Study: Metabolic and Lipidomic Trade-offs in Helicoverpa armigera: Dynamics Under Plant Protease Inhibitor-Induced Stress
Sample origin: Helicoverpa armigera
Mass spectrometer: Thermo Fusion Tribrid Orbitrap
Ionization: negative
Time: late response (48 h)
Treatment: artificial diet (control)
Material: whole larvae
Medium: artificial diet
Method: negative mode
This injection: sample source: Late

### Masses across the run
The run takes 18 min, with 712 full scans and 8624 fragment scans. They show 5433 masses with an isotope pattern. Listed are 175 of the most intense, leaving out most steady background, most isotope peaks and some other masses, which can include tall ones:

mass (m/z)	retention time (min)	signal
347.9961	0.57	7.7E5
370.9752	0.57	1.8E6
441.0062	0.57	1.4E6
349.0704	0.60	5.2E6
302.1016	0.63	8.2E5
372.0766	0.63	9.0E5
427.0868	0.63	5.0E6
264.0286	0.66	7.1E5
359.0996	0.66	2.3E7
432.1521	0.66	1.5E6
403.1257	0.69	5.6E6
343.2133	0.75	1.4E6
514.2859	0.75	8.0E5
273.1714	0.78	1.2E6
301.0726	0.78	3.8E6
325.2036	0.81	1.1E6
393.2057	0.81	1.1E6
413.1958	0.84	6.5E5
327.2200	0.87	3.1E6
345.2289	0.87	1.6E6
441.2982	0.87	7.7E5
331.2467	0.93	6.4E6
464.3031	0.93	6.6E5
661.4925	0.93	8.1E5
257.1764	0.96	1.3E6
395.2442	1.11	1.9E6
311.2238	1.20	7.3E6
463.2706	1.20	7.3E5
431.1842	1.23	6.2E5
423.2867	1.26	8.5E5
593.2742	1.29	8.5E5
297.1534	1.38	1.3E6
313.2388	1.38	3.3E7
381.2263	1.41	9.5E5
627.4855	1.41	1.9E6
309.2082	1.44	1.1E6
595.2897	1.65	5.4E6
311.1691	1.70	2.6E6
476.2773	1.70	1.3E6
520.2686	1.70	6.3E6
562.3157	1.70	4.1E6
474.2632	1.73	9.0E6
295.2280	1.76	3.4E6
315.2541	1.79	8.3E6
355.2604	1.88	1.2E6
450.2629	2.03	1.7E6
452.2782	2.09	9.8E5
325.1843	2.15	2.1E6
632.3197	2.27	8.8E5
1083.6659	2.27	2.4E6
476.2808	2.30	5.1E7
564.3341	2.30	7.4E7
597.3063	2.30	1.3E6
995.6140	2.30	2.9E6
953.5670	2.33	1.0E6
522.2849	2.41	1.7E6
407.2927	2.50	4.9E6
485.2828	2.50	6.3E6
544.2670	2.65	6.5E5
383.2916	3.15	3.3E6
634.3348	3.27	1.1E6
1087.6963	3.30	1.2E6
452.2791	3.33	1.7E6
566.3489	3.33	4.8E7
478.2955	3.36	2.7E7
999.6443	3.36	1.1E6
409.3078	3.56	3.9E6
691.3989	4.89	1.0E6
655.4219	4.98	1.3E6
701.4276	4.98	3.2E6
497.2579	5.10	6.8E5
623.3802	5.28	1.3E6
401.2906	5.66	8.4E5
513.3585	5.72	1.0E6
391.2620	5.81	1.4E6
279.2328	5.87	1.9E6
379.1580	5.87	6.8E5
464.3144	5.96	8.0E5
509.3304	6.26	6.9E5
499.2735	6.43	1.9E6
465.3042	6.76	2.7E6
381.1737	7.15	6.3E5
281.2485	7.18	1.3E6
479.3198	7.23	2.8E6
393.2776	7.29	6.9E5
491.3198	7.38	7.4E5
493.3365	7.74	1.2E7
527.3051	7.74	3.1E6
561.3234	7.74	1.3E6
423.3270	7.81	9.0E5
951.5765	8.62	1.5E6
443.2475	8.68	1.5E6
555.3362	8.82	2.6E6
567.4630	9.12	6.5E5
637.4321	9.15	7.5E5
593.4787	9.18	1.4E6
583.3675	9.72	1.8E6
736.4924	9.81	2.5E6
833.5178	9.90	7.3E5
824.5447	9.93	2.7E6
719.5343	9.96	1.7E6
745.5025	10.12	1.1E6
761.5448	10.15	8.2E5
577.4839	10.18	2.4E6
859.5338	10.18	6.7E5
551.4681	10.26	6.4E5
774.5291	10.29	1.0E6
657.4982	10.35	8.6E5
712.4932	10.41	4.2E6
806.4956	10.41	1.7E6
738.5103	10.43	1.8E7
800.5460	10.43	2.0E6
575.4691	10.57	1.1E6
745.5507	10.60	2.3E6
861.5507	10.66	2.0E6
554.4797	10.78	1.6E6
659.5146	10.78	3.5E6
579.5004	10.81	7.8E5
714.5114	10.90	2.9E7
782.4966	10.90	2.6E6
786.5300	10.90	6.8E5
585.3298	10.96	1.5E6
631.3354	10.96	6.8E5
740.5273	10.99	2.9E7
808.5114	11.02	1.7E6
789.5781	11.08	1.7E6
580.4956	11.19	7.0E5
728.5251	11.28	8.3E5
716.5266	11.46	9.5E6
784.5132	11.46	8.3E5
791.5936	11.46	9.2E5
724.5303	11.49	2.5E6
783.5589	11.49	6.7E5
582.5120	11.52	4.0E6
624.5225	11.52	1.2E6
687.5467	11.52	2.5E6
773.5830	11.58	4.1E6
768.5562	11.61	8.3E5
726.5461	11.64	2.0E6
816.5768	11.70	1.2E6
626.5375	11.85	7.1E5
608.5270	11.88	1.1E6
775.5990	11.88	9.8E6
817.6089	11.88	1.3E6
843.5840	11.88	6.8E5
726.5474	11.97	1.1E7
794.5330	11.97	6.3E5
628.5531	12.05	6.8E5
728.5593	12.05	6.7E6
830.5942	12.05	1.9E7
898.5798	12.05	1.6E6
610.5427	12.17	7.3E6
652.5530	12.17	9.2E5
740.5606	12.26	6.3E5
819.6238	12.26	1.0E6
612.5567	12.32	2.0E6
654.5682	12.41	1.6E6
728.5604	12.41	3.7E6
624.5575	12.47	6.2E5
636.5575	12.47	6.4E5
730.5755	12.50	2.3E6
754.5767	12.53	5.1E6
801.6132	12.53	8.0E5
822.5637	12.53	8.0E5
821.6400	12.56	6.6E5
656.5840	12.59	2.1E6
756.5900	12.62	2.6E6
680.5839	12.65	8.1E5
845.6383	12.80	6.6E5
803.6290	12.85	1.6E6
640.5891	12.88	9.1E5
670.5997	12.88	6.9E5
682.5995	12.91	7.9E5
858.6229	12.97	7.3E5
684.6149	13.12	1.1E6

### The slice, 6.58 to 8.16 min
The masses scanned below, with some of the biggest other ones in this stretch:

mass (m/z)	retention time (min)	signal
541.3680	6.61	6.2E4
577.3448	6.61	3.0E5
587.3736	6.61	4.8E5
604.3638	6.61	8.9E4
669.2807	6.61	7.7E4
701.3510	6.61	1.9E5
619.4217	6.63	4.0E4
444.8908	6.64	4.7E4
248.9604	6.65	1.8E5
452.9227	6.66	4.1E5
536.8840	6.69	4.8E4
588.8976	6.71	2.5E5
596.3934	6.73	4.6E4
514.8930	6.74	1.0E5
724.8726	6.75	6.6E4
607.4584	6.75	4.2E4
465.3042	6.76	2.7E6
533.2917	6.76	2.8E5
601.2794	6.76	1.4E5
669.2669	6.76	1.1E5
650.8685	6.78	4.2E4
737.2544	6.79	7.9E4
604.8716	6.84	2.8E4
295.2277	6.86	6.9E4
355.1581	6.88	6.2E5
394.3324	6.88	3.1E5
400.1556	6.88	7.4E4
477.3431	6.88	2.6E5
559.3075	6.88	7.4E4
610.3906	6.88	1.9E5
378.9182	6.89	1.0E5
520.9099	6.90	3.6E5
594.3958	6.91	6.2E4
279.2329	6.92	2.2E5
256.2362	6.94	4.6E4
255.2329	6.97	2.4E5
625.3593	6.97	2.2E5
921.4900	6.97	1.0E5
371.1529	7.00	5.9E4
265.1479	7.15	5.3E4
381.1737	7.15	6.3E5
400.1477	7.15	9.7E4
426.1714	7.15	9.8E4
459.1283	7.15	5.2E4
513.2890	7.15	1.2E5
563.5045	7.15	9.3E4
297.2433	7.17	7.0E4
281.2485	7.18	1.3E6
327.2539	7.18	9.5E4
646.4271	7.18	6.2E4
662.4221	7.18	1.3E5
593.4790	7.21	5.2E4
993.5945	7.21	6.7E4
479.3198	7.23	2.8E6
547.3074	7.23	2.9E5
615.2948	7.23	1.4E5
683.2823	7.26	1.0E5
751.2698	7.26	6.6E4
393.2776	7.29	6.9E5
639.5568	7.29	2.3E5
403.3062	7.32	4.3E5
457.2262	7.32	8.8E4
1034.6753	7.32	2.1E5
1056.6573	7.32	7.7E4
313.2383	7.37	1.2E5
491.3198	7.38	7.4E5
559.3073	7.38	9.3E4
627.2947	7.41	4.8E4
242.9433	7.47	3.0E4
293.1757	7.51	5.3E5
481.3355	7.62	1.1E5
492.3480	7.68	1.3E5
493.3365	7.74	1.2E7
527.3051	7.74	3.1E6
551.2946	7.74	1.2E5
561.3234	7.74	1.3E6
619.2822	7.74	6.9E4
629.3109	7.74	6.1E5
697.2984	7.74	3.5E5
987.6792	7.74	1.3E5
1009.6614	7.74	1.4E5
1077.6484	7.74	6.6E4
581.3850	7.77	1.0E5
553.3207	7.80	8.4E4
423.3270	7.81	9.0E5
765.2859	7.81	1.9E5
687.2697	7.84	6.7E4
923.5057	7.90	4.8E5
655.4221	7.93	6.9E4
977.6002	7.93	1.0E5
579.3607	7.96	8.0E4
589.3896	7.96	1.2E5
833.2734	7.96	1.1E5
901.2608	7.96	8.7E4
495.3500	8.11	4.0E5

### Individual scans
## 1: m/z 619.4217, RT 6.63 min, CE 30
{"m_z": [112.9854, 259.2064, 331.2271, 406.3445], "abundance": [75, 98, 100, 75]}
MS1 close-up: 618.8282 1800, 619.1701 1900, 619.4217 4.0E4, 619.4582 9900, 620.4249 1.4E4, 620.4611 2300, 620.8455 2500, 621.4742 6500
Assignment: Ion formula probably C36H59O8-. (p = 0.76).
Annotated peaks:
  259.2064: C18H27O-
  331.2271: C21H31O3-
  406.3445: C26H46O3-•

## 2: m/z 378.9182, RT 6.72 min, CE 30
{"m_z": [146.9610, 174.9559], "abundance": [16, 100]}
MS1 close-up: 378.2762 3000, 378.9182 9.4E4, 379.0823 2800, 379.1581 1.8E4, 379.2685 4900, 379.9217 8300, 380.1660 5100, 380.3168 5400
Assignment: Likely inorganic or metal-containing ion. (p = 0.80)

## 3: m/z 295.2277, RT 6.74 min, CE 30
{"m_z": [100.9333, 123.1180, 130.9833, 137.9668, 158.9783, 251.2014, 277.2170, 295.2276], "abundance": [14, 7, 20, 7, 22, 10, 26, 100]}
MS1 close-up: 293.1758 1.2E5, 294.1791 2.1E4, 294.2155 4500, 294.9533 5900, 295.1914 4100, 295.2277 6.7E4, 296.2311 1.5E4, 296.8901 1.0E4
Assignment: Ion formula C18H31O3-; adduct and structure open. May be an in-source fragment.

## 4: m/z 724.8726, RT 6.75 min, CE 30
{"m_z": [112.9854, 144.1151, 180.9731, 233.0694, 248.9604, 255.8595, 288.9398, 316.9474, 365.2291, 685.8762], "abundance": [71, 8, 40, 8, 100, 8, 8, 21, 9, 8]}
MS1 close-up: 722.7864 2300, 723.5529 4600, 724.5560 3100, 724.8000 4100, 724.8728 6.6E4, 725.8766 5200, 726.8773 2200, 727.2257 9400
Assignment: Probably not a sample metabolite as such: salt cluster ion, C11H7O18F6Na8-. (p = 0.87)

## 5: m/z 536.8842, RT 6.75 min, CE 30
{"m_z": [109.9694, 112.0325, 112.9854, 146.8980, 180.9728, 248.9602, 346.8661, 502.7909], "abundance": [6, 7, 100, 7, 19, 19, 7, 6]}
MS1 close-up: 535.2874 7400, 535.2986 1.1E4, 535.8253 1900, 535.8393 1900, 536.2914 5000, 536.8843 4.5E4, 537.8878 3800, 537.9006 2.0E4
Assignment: Likely inorganic or metal-containing ion. (p = 0.80)

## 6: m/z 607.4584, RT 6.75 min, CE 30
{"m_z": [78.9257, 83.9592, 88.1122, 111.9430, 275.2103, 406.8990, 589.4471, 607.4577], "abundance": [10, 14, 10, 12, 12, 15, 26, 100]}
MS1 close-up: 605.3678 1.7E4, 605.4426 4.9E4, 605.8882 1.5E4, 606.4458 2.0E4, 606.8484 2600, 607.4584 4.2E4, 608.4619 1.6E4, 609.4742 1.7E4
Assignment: Ion formula probably C36H63O7-.

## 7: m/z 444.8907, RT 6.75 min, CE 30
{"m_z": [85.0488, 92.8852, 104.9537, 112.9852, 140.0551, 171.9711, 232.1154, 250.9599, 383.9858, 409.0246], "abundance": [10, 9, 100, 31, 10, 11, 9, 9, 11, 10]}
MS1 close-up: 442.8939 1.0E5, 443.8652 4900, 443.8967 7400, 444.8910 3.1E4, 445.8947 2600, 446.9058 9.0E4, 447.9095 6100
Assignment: Likely inorganic or metal-containing ion. (p = 0.65)

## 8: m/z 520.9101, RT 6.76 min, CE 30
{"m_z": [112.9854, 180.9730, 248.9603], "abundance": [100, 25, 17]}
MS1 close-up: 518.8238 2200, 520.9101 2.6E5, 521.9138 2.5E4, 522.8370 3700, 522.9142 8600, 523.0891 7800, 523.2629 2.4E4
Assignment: Likely inorganic or metal-containing ion. (p = 0.80)

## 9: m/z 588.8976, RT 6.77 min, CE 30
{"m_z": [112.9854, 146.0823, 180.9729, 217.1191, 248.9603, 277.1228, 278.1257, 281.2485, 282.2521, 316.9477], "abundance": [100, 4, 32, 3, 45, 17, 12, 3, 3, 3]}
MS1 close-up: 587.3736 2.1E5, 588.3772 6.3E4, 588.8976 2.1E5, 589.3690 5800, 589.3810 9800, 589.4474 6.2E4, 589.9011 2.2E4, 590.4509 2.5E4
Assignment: Likely inorganic or metal-containing ion. (p = 0.80)

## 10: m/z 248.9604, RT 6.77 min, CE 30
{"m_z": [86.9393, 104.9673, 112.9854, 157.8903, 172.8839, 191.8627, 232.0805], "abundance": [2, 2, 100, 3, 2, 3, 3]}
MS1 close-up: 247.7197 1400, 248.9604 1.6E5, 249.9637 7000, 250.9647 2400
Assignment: Likely inorganic or metal-containing ion. (p = 0.65)

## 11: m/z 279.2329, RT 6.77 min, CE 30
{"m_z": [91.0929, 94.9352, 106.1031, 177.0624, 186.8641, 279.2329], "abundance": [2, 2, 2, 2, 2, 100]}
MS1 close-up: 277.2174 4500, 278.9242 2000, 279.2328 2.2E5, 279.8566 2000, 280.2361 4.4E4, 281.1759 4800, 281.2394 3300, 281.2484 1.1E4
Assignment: Ion formula probably C18H31O2-.

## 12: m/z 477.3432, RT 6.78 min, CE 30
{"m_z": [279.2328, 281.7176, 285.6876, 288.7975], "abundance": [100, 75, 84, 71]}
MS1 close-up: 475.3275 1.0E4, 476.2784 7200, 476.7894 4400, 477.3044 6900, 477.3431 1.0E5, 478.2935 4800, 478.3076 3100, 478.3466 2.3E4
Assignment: Ion formula probably C25H49O8-. A better scan would help confirm this. Some main peaks are unassigned, so the spectrum may be mixed.

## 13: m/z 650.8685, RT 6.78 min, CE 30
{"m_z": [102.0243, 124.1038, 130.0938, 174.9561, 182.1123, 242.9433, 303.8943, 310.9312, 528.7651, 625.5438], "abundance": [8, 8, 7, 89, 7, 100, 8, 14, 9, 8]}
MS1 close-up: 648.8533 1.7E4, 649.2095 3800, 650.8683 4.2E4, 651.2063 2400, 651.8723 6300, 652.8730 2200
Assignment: Likely inorganic or metal-containing ion. A better scan would help confirm this. (p = 0.78)

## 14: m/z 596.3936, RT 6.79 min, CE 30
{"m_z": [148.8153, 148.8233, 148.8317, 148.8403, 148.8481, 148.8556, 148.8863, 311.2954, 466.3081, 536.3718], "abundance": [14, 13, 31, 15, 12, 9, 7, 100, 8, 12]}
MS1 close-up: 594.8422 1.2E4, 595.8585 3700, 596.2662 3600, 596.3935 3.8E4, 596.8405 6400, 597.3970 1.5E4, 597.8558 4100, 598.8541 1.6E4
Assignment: Level 3: LPC 20:0 | C28H58NO7P | [M+HCOO]-.
Annotated peaks:
  311.2954: C20H39O2-
  466.3081: C26H45NO4P-
  536.3718: C27H55NO7P- (loss of C2H4O2)

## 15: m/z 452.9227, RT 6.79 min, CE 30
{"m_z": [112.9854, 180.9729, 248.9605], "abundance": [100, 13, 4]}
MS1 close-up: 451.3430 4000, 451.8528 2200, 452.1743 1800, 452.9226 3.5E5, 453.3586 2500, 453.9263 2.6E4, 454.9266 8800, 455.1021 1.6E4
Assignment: Probably not a sample metabolite as such: salt cluster ion, C7H7O14Na6-. (p = 0.96)

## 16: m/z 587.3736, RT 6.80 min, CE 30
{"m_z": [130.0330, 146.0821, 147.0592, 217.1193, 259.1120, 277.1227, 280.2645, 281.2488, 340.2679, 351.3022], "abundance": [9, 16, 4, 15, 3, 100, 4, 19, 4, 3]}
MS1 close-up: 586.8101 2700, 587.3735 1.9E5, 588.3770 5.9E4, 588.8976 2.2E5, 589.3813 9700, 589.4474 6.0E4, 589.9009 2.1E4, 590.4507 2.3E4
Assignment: Ion formula probably C30H55N2O7S-. (p = 0.78).
Annotated peaks:
  130.0330: C5H8NOS-
  146.0821: C6H12NO3-
  147.0592: C5H11N2OS-
  217.1193: C9H17N2O4-
  280.2645: C18H34NO-
  281.2488: C18H33O2-

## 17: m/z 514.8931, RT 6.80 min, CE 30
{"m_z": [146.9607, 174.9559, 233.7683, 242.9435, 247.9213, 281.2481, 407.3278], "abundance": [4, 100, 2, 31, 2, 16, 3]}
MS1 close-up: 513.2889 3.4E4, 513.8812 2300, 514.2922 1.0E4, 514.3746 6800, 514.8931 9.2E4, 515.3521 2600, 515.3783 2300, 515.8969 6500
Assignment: Likely inorganic or metal-containing ion. A better scan would help confirm this. (p = 0.78)

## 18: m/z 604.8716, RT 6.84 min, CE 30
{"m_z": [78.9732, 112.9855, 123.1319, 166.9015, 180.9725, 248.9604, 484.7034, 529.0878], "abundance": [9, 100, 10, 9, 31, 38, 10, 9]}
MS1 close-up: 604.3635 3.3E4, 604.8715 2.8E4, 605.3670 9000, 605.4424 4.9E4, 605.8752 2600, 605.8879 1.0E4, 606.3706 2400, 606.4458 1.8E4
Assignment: Likely inorganic or metal-containing ion. (p = 0.80) The spectrum may be mixed.

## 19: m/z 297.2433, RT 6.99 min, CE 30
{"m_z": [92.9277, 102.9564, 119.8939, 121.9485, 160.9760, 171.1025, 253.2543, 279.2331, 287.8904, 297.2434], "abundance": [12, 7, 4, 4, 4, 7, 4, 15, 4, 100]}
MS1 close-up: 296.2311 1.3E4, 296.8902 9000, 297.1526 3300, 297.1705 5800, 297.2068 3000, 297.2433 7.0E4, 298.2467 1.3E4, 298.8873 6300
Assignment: Ion formula probably C18H33O3-.

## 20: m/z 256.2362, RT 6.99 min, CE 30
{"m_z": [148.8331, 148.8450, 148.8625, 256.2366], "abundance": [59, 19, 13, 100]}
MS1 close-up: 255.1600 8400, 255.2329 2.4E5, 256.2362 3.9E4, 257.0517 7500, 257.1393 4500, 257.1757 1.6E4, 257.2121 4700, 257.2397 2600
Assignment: Ion formula probably C16H31O2-. What was isolated is the M+1 isotope of that ion.

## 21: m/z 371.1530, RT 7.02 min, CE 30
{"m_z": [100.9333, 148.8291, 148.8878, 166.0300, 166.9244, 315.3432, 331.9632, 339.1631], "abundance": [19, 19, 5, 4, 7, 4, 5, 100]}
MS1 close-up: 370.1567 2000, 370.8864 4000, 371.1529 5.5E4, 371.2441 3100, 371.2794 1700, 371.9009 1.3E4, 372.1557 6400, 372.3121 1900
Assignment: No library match. Candidate ion formulas, none certain: C18H27O6S- 0.13.

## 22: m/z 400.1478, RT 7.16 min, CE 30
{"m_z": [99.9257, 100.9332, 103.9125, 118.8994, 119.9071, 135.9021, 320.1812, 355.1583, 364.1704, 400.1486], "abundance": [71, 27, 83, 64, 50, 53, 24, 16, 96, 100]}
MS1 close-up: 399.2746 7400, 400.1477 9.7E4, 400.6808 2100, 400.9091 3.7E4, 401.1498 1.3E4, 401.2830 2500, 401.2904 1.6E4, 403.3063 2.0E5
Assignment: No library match. No formula scored well. Losses from the precursor: HCl to 364.1704, HPO3 to 320.1812.

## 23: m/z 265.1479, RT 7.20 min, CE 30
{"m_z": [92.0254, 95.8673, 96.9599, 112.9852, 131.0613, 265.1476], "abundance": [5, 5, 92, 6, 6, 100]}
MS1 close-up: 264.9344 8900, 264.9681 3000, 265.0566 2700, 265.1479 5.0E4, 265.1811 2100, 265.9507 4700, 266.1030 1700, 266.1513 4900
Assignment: Likely formula C12H26O4S ([M-H]-, ion C12H25O4S-). (p = 0.78).
Annotated peaks:
  96.9599: HO4S-
  265.1476: C12H25O4S- precursor

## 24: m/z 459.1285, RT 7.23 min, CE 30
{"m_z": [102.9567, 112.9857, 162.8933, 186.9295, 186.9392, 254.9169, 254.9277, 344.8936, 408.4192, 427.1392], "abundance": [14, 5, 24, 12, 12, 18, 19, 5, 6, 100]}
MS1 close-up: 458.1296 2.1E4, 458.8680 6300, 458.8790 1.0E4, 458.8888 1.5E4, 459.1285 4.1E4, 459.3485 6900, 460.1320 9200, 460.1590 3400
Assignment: Ion formula probably C23H23O10-.

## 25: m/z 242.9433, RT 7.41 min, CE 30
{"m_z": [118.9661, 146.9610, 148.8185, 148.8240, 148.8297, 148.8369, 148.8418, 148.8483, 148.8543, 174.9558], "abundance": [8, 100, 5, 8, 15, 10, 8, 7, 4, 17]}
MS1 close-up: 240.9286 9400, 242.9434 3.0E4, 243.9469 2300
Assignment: Likely inorganic or metal-containing ion. (p = 0.80)

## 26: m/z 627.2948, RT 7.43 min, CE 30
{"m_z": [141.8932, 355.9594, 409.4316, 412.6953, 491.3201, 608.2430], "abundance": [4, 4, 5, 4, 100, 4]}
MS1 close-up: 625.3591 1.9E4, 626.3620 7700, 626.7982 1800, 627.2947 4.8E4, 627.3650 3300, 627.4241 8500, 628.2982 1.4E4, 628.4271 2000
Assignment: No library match. Candidate ion formulas, none certain: C31H48O11P- 0.27.

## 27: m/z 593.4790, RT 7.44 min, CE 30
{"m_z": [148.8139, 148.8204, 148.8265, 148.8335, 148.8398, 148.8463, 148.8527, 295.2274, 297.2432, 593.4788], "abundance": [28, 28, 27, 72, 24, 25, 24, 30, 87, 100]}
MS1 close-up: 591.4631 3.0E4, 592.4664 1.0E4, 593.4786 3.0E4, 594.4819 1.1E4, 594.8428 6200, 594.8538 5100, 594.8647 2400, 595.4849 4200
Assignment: Ion formula probably C36H65O6-. A better scan would help confirm this. Some main peaks are unassigned, so the spectrum may be mixed.

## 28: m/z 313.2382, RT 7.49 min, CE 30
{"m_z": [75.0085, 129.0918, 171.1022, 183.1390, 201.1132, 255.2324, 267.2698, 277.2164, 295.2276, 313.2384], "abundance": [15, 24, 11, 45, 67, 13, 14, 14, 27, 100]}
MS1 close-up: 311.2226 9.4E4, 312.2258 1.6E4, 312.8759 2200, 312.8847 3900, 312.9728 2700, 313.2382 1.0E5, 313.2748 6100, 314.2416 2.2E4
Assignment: Ion formula C18H33O4-; adduct and structure open. (p = 1.00). Likely class: Fatty Acyls.
Annotated peaks:
  75.0085: C2H3O3-
  129.0918: C7H13O2-
  171.1022: C9H15O3-
  183.1390: C11H19O2-
  201.1132: C10H17O4-
  255.2324: C16H31O2- (loss of C2H2O2)
  277.2164: C18H29O2- (loss of 2 H2O)
  295.2276: C18H31O3- (loss of H2O)
  313.2384: C18H33O4- precursor

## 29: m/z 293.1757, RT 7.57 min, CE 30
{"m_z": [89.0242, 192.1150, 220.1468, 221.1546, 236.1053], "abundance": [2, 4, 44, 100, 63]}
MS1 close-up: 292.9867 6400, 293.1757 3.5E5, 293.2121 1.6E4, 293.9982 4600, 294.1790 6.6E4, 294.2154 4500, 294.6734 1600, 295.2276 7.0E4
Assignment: Precursor ion composition C17H25O4-; no structure assigned.
Annotated peaks:
  220.1468: C14H20O2-•
  221.1546: C14H21O2- (loss of C3H4O2)
  236.1053: C13H16O4-•

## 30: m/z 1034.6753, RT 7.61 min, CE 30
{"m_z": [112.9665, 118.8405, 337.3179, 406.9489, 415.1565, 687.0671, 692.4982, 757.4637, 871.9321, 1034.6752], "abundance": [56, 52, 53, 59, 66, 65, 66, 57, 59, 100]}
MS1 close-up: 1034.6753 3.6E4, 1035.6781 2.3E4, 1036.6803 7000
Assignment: Ion formula probably C53H92N7O13-.

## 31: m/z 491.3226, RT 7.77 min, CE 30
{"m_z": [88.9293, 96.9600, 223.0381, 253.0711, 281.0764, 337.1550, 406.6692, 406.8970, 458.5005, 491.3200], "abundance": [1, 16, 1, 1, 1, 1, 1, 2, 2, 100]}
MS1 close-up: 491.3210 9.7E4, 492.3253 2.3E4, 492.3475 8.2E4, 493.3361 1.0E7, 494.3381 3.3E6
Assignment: Likely CCC(C=CC(C)C1CCC2C3CC=C4CC(OS(=O)(=O)O)CCC4(C)C3CCC12C)C(C)C or a close isomer (C29H48O4S, [M-H]-). (p = 0.76). Likely class: Steroids and steroid derivatives. A better scan would help confirm this.
Annotated peaks:
  96.9600: HO4S-
  491.3200: C29H47O4S- precursor
Ranked candidates for C29H48O4S [M-H]-:
  CCC(C=CC(C)C1CCC2C3CC=C4CC(OS(=O)(=O)O)CCC4(C)C3CCC12C)C(C)C: 0.24
  Hymenosulfate, CC(=CC(C)C1CCC2C3CC=C4CC(OS(=O)(=O)O)CCC4(C)C3CCC12C)C(C)C(C)C: 0.10
  C=C(C)C(C)C(C)CC(C)C1CCC2C3CC=C4CC(OS(=O)(=O)O)CCC4(C)C3CCC12C: 0.09
  CC(C)C(CCC(C)C1CCC2C3CC=C4C5CC5(C)CCC4(C)C3CCC12C)OS(=O)(=O)O: 0.05
  other: 0.52

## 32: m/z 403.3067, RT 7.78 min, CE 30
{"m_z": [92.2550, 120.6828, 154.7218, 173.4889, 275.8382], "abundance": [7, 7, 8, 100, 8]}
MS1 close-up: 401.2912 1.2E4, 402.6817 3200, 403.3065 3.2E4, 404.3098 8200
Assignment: Ion formula probably C22H43O6-. A better scan would help confirm this. Some main peaks are unassigned, so the spectrum may be mixed.

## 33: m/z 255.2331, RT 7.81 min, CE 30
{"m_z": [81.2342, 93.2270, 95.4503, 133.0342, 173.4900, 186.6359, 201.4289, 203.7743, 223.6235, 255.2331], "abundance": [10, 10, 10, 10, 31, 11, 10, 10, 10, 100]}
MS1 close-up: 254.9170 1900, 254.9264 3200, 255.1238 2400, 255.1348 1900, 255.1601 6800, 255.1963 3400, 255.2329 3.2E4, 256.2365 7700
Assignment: Ion formula probably C16H31O2-. A better scan would help confirm this.

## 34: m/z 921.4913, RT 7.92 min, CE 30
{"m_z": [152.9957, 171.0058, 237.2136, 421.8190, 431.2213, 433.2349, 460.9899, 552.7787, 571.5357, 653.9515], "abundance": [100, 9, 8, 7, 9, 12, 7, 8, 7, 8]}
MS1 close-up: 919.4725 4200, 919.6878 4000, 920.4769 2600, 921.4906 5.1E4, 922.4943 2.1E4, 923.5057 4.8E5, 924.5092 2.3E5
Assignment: Likely formula C45H80O15P2 ([M-H]-, ion C45H79O15P2-). (p = 0.99).
Annotated peaks:
  152.9957: C3H6O5P-
  171.0058: C3H8O6P-
  433.2349: C21H38O7P-
Ranked candidates for C45H80O15P2 [M-H]-:
  CCC=CC=CC=CC=CCCCCCC(=O)OCC(O)COP(=O)(O)OCC(O)COP(=O)(O)OCC(O)COC(=O)CCCCCCCCCC=CCCCCCCCC: 0.05
  CCC=CC=CC=CC=CCCCCCCCC(=O)OCC(O)COP(=O)(O)OCC(O)COP(=O)(O)OCC(O)COC(=O)CCCCCCCCCC=CCCCCCC: 0.04
  CCC=CC=CC=CC=CC=CCCCCCC(=O)OCC(O)COP(=O)(O)OCC(O)COP(=O)(O)OCC(O)COC(=O)CCCCCCCCCCCCCCCCC: 0.03
  CCC=CC=CC=CCCCCCCCCCC(=O)OCC(O)COP(=O)(O)OCC(O)COP(=O)(O)OCC(O)COC(=O)CCCCCCCCC=CC=CCCCCC: 0.03
  other: 0.85

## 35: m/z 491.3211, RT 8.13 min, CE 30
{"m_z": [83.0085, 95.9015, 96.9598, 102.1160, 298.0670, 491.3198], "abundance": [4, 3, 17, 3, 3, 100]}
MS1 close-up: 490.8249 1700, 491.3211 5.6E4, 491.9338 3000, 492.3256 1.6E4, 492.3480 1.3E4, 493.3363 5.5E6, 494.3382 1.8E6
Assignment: [M-H]- of C29H48O4S; a weak lead is CCC(C=CC(C)C1CCC2C3CC=C4CC(OS(=O)(=O)O)CCC4(C)C3CCC12C)C(C)C or something close to it. (p = 0.54). Likely class: Steroids and steroid derivatives.
Annotated peaks:
  96.9598: HO4S-
  491.3198: C29H47O4S- precursor
Ranked candidates for C29H48O4S [M-H]-:
  CCC(C=CC(C)C1CCC2C3CC=C4CC(OS(=O)(=O)O)CCC4(C)C3CCC12C)C(C)C: 0.40
  Hymenosulfate, CC(=CC(C)C1CCC2C3CC=C4CC(OS(=O)(=O)O)CCC4(C)C3CCC12C)C(C)C(C)C: 0.09
  C=C(C)C(C)C(C)CC(C)C1CCC2C3CC=C4CC(OS(=O)(=O)O)CCC4(C)C3CCC12C: 0.09
  C=C(C)C(C)C=CC(C)C1CCC2(C)C3CCC4CC(OS(=O)(=O)O)CCC4(C)C3CCC12C: 0.03
  other: 0.39

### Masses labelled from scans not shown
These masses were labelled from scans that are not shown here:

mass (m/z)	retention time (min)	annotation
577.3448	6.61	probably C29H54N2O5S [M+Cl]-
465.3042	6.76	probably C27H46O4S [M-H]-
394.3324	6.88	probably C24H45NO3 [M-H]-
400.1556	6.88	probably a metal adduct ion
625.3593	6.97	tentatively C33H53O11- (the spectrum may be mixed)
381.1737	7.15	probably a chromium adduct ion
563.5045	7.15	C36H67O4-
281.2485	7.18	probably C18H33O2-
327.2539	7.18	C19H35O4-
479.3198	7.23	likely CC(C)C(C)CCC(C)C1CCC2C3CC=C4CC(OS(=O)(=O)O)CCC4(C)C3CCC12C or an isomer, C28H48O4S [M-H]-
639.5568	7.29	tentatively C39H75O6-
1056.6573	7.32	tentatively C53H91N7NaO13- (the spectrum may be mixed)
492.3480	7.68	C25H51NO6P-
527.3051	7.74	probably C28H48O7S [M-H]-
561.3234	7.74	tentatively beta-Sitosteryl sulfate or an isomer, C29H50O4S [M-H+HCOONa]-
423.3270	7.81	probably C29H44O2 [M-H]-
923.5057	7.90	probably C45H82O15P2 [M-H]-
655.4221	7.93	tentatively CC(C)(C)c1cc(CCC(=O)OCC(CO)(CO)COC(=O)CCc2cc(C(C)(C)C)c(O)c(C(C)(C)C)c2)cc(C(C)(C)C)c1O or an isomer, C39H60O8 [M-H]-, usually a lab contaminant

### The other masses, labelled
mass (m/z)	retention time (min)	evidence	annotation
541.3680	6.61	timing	probably [M-H]- of the molecule that gives 577.3448 (C29H54N2O5S)
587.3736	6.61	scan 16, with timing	probably [M+HCOO]- of the molecule that gives 577.3448 (C29H54N2O5S)
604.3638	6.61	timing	probably [M+NO3]- of the molecule that gives 577.3448 (C29H54N2O5S)
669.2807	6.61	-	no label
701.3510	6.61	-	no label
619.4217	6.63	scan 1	tentatively C36H59O8-
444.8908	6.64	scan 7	probably an inorganic or metal-containing ion
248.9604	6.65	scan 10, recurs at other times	probably an inorganic or metal-containing ion (perhaps background, or a peak's tail)
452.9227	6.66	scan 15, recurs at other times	probably a salt cluster ion (perhaps background, or a peak's tail)
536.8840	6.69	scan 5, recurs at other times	probably an inorganic or metal-containing ion (perhaps background, or a peak's tail)
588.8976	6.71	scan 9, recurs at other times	probably an inorganic or metal-containing ion (perhaps background, or a peak's tail)
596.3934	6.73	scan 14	LPC 20:0, C28H58NO7P [M+HCOO]-
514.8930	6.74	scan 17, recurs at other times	probably an inorganic or metal-containing ion (perhaps background, or a peak's tail)
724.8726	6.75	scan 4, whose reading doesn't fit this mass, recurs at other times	no label (perhaps background, or a peak's tail)
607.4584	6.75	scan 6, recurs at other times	tentatively C36H63O7- (perhaps background, or a peak's tail)
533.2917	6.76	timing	probably [M-H+HCOONa]- of the molecule that gives 465.3042 (C27H46O4S)
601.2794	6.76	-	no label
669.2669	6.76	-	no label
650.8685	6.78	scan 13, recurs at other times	probably an inorganic or metal-containing ion (perhaps background, or a peak's tail)
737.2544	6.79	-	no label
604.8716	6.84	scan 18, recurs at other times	probably an inorganic or metal-containing ion (perhaps background, or a peak's tail)
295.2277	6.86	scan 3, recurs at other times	probably C18H31O3- (perhaps background, or a peak's tail)
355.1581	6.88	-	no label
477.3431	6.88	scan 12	tentatively C25H49O8- (the spectrum may be mixed)
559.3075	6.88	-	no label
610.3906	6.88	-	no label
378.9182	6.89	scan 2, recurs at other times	probably an inorganic or metal-containing ion (perhaps background, or a peak's tail)
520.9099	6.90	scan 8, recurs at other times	probably an inorganic or metal-containing ion (perhaps background, or a peak's tail)
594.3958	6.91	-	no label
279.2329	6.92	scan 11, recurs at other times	tentatively C18H31O2- (perhaps background, or a peak's tail)
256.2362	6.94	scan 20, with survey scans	probably an isotope peak of 255.2329
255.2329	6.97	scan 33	tentatively C16H31O2-
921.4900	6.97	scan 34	probably C45H80O15P2 [M-H]-
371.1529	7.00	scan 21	no label
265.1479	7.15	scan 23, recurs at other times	probably C12H26O4S [M-H]- (perhaps background, or a peak's tail)
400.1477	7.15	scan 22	no label
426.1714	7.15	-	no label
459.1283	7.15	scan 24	tentatively C23H23O10-
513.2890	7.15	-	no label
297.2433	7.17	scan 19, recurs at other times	tentatively C18H33O3- (perhaps background, or a peak's tail)
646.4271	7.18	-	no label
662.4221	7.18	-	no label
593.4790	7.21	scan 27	tentatively C36H65O6- (the spectrum may be mixed)
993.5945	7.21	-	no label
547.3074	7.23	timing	probably [M-H+HCOONa]- of the molecule that gives 479.3198 (C28H48O4S)
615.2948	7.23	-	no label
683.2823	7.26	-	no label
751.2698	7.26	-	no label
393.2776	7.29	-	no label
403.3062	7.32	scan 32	tentatively C22H43O6- (the spectrum may be mixed)
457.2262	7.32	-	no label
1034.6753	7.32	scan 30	tentatively C53H92N7O13-
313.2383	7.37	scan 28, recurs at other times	C18H33O4- (perhaps background, or a peak's tail)
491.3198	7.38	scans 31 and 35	likely CCC(C=CC(C)C1CCC2C3CC=C4CC(OS(=O)(=O)O)CCC4(C)C3CCC12C)C(C)C or an isomer, C29H48O4S [M-H]-
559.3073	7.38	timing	probably [M-H+HCOONa]- of the molecule that gives 491.3198 (C29H48O4S)
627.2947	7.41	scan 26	no label
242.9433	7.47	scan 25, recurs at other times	probably an inorganic or metal-containing ion (perhaps background, or a peak's tail)
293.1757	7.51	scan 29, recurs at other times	C17H25O4- (perhaps background, or a peak's tail)
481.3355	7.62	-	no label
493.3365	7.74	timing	probably [M-H]- of the molecule that gives 561.3234 (tentatively beta-Sitosteryl sulfate or an isomer)
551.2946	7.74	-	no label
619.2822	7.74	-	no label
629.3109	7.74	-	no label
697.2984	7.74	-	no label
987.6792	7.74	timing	probably [2M-H]- of the molecule that gives 561.3234 (tentatively beta-Sitosteryl sulfate or an isomer)
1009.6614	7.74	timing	probably [2M+Na-2H]- of the molecule that gives 561.3234 (tentatively beta-Sitosteryl sulfate or an isomer)
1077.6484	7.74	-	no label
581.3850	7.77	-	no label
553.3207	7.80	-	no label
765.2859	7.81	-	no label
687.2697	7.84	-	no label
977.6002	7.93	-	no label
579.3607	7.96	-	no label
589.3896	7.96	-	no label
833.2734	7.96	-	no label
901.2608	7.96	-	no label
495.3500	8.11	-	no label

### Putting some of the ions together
- At 6.61 min, 4 masses probably come from one molecule, C29H54N2O5S: 577.3448 [M+Cl]-, 541.3680 [M-H]-, 587.3736 [M+HCOO]- and 604.3638 [M+NO3]-.
- At 6.76 min, 2 masses probably come from one molecule, C27H46O4S: 465.3042 [M-H]- and 533.2917 [M-H+HCOONa]-.
- At 7.23 min, 2 masses probably come from one molecule, likely CC(C)C(C)CCC(C)C1CCC2C3CC=C4CC(OS(=O)(=O)O)CCC4(C)C3CCC12C or an isomer (C28H48O4S): 479.3198 [M-H]- and 547.3074 [M-H+HCOONa]-.
- At 7.38 min, 2 masses probably come from one molecule, likely CCC(C=CC(C)C1CCC2C3CC=C4CC(OS(=O)(=O)O)CCC4(C)C3CCC12C)C(C)C or an isomer (C29H48O4S): 491.3198 [M-H]- and 559.3073 [M-H+HCOONa]-.
- At 7.74 min, 4 masses probably come from one molecule, tentatively beta-Sitosteryl sulfate or an isomer (C29H50O4S): 561.3234 [M-H+HCOONa]-, 493.3365 [M-H]-, 987.6792 [2M-H]- and 1009.6614 [2M+Na-2H]-.